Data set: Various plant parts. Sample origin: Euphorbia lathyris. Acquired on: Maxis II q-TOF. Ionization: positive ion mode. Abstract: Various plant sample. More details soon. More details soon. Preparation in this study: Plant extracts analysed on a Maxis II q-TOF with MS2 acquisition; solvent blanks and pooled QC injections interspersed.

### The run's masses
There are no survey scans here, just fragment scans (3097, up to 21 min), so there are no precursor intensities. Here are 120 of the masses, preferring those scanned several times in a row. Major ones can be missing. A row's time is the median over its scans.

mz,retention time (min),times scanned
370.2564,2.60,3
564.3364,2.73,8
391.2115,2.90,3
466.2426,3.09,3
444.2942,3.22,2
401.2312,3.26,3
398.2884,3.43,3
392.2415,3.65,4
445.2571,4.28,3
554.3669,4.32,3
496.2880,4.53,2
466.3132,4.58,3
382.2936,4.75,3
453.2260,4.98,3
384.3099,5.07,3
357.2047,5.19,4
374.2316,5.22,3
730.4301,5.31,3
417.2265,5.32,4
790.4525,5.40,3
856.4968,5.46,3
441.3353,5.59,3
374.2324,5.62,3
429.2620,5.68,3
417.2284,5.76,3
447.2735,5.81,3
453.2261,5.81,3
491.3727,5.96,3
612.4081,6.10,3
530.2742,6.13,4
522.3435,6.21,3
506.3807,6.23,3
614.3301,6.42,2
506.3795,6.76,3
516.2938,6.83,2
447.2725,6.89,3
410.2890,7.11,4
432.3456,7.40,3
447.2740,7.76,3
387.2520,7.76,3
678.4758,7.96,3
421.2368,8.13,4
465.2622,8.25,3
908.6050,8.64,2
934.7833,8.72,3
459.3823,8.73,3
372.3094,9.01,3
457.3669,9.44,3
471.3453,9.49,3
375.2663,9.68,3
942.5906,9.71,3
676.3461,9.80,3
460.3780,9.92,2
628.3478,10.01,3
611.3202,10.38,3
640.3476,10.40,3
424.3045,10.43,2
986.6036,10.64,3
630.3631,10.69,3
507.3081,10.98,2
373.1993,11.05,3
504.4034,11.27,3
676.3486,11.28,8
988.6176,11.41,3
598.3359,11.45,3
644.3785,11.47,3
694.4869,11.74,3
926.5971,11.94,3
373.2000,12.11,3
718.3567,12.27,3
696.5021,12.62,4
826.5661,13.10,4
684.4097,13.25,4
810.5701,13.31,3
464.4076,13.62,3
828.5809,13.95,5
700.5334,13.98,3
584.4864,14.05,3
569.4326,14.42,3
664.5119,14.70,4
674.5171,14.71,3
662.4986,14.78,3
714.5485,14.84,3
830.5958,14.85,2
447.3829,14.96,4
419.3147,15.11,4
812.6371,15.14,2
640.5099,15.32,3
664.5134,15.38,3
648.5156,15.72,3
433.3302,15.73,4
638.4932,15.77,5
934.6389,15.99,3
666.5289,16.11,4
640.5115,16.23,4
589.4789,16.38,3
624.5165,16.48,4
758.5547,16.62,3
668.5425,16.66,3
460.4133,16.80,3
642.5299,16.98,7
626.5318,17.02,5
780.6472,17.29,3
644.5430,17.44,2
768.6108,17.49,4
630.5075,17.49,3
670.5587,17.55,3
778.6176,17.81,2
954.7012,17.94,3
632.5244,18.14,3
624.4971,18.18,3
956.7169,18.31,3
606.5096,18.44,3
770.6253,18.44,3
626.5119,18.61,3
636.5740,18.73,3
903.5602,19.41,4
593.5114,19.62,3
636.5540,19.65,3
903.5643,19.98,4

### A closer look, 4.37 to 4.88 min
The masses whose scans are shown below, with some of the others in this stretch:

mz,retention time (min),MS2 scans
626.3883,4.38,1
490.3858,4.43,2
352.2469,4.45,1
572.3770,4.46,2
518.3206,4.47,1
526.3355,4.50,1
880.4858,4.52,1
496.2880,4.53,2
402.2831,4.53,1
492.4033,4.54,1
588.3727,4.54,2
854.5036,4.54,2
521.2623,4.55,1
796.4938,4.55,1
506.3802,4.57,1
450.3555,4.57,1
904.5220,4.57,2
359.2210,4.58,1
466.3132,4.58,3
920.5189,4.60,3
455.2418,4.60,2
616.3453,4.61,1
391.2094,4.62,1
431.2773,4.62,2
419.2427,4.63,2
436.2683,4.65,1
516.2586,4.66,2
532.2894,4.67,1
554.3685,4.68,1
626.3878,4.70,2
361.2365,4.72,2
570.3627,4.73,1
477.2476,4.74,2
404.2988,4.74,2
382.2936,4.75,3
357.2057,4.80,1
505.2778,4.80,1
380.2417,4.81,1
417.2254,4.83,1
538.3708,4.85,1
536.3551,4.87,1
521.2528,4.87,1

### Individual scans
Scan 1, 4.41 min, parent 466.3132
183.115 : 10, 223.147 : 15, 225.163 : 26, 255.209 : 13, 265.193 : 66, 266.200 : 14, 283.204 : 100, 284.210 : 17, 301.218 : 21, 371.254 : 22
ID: Ion C26H44NO6+, likely [M+NH4]+ of C26H40O6; structure open. Some main peaks are unassigned, so the spectrum may be mixed.

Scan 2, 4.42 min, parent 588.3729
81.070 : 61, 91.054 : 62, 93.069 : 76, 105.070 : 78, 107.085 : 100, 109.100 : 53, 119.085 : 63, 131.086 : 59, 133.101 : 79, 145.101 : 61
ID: Ion C30H54NO10+, likely [M+NH4]+ of C30H50O10; structure open.

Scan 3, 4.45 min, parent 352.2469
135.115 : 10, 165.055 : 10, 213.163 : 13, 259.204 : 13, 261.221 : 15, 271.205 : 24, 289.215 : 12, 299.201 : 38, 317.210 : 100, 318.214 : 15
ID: Ion C20H34NO4+, likely [M+NH4]+ of C20H30O4; structure open.

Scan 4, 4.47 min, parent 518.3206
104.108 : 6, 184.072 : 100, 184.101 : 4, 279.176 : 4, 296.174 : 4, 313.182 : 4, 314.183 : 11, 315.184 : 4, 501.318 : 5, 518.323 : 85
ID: A weak lead: LPC 18:3, C26H48NO7P, [M+H]+.

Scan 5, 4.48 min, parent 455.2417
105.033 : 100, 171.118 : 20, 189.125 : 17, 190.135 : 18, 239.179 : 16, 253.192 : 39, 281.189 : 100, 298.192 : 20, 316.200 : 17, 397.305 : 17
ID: Tentative composition C27H35O6+.

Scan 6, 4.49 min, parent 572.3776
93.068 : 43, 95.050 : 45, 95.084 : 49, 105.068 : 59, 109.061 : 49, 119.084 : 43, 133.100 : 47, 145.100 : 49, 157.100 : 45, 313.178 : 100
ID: Tentative composition C30H54NO9+. A better scan would help confirm this.

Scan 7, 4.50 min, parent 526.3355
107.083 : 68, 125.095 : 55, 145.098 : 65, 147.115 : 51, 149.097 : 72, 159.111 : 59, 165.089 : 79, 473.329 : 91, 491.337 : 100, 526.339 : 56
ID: Low-mass fragments fit 147.115 C11H15+.

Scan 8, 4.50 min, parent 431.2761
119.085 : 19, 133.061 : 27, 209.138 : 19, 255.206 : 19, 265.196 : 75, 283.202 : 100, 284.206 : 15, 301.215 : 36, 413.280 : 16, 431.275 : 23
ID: Elutes with scan 1, and the two masses fit one molecule, C26H40O6, as [M+NH4]+ there and [M+H-H2O]+ here. The ion is then C26H39O5+.

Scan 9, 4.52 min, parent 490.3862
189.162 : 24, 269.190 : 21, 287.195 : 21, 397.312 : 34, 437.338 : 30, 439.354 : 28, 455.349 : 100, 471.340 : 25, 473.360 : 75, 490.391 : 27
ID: Composition C30H52NO4+; not identified further.

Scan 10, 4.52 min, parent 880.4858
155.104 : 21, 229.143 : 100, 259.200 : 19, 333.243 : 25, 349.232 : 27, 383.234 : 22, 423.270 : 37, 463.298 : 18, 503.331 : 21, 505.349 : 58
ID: Tentative composition C42H74NO18+.

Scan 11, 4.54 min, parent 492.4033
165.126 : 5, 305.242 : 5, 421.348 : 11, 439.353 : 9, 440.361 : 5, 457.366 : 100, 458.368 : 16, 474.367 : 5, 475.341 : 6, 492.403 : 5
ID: Formula candidates: C30H54NO4+, score 0.48. Mass differences fit H2O + NH3 to 457.366.

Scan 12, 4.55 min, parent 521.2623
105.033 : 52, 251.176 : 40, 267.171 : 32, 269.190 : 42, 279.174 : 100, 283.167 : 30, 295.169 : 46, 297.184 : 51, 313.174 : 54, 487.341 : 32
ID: No confident match or formula.

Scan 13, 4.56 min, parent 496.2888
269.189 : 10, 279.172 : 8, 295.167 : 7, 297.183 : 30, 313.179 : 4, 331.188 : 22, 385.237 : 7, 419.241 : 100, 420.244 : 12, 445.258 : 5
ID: Ion C26H42NO8+, likely [M+NH4]+ of C26H38O8; structure open.

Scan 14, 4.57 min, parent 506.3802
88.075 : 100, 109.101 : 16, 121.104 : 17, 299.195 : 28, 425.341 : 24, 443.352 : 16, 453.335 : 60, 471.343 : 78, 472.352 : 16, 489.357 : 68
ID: Tentative composition C30H52NO5+.

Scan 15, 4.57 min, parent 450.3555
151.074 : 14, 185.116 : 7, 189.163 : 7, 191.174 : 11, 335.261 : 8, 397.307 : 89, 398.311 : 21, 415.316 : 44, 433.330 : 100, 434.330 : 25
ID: Ion C27H48NO4+, likely [M+NH4]+ of C27H44O4; structure open.

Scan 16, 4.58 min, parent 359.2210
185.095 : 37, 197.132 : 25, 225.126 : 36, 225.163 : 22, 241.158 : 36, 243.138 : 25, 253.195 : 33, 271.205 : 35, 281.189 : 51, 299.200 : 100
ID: Composition C22H31O4+; not identified further.

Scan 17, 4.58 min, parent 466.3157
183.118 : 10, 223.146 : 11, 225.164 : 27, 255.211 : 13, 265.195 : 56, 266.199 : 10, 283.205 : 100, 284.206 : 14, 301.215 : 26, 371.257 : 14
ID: Ion C26H44NO6+, likely [M+NH4]+ of C26H40O6; structure open. Some main peaks are unassigned, so the spectrum may be mixed.

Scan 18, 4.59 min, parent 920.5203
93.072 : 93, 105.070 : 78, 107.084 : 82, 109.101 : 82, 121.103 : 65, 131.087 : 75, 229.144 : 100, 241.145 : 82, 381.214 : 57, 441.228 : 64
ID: Low-mass fragments fit 109.101 C8H13+, 107.084 C8H11+, 105.070 C8H9+.

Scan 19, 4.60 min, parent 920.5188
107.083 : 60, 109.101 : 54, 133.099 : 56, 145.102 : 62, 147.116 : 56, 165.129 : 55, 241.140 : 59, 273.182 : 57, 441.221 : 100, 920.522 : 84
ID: Low-mass fragments fit 147.116 C11H15+, 109.101 C8H13+.

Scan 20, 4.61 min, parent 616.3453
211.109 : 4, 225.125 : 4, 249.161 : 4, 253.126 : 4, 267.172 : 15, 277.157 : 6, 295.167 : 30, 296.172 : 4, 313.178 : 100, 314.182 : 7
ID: Ion C34H50NO9+, likely [M+NH4]+ of C34H46O9; structure open.

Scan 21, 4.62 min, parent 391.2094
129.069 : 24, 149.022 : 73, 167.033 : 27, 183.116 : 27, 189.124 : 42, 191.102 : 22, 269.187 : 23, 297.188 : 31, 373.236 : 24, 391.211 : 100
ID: Tentative composition C22H31O6+.

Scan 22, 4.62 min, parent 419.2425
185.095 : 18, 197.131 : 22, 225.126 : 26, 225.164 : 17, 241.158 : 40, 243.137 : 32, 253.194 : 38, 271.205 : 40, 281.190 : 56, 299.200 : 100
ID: Ion C24H35O6+, likely [M+H]+ of C24H34O6; structure open.

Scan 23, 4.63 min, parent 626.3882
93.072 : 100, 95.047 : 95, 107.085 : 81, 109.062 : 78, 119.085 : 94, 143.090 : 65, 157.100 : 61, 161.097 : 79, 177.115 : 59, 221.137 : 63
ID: Low-mass fragments fit 157.100 C12H13+, 119.085 C9H11+, 107.085 C8H11+.

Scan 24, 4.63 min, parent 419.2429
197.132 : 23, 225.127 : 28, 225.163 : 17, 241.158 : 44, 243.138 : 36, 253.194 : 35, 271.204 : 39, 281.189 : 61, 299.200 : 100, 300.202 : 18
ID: Ion C24H35O6+, likely [M+H]+ of C24H34O6; structure open.

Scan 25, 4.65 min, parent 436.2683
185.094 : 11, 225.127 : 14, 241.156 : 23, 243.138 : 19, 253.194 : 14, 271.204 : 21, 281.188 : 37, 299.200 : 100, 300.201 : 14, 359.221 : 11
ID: Tentative composition C24H38NO6+.

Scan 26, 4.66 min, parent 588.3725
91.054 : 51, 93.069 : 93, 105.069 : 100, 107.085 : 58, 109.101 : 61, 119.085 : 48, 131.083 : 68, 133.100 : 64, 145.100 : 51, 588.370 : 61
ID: Ion C30H54NO10+, likely [M+NH4]+ of C30H50O10; structure open.

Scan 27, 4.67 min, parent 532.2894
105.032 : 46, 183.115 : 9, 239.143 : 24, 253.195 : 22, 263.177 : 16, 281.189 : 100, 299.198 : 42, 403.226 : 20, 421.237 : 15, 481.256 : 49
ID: Ion C29H42NO8+, likely [M+NH4]+ of C29H38O8; structure open.

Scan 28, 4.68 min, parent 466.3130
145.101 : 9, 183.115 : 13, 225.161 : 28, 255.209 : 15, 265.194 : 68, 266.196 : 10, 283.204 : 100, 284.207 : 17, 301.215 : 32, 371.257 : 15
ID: Ion C26H44NO6+, likely [M+NH4]+ of C26H40O6; structure open. Some main peaks are unassigned, so the spectrum may be mixed.

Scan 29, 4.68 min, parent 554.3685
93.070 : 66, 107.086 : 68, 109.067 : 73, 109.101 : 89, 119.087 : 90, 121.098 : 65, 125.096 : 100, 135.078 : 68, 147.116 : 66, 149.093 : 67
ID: Tentative composition C30H52NO8+. A better scan would help confirm this.

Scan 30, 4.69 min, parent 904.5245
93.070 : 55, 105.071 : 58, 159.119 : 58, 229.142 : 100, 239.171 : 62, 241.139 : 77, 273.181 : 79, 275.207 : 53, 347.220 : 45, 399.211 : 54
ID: Low-mass fragments fit 93.070 C7H9+.

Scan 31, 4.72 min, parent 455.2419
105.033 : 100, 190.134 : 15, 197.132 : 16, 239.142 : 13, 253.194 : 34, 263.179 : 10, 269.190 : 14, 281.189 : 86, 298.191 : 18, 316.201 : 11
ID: Tentative composition C27H35O6+.

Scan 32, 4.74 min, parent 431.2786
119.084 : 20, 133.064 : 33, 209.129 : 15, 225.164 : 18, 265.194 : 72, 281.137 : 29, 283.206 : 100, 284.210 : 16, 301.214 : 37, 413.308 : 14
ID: This mass peaks at the same time as that of scan 1, and together they fit one molecule, C26H40O6, as [M+NH4]+ there and [M+H-H2O]+ here. That would make the ion C26H39O5+.

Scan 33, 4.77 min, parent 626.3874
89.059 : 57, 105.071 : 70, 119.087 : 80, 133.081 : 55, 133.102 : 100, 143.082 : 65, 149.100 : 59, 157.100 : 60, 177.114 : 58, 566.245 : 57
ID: Tentative composition C33H56NO10+.

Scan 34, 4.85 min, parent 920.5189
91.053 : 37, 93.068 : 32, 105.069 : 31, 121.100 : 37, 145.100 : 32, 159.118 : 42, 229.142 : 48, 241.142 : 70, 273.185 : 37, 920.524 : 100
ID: Low-mass fragments fit 145.100 C11H13+, 105.069 C8H9+.

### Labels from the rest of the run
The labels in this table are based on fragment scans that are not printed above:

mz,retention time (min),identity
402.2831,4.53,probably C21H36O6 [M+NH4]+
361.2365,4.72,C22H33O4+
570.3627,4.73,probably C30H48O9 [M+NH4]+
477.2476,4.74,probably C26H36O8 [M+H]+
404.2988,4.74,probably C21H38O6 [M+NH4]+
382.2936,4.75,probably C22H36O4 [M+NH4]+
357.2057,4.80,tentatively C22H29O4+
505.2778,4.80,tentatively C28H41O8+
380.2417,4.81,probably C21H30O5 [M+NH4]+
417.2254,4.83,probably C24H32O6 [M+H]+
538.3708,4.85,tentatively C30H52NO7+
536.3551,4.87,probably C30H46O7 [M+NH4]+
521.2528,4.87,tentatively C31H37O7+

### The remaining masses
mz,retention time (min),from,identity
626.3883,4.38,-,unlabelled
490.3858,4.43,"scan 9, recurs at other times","probably C30H52NO4+ (perhaps background, or a peak's tail)"
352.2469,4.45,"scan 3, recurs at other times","probably C20H30O4 [M+NH4]+ (perhaps background, or a peak's tail)"
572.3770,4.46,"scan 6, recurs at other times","tentatively C30H54NO9+ (perhaps background, or a peak's tail)"
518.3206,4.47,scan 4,"tentatively LPC 18:3, C26H48NO7P [M+H]+"
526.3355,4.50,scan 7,unlabelled
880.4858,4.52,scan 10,tentatively C42H74NO18+
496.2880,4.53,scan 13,probably C26H38O8 [M+NH4]+
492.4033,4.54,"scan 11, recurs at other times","unlabelled (perhaps background, or a peak's tail)"
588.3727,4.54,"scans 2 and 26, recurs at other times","probably C30H50O10 [M+NH4]+ (perhaps background, or a peak's tail)"
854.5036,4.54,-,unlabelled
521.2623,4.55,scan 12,unlabelled
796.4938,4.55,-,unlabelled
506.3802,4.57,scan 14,tentatively C30H52NO5+
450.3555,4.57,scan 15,probably C27H44O4 [M+NH4]+
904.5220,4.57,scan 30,unlabelled
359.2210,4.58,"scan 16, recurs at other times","C22H31O4+ (perhaps background, or a peak's tail)"
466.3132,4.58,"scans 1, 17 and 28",probably C26H40O6 [M+NH4]+ (the spectrum may be mixed)
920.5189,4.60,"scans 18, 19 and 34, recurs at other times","unlabelled (perhaps background, or a peak's tail)"
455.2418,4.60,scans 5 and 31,tentatively C27H35O6+
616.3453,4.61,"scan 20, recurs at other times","probably C34H46O9 [M+NH4]+ (perhaps background, or a peak's tail)"
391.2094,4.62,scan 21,tentatively C22H31O6+
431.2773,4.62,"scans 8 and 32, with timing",probably [M+H-H2O]+ of the molecule that gives 466.3132 (C26H40O6)
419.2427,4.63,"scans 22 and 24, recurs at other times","probably C24H34O6 [M+H]+ (perhaps background, or a peak's tail)"
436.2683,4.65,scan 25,tentatively C24H38NO6+
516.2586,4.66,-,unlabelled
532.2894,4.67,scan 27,probably C29H38O8 [M+NH4]+
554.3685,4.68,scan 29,tentatively C30H52NO8+
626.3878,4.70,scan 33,tentatively C33H56NO10+

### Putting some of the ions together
- At 4.58 min, 2 masses probably come from one molecule, C26H40O6: 466.3132 [M+NH4]+ and 431.2773 [M+H-H2O]+.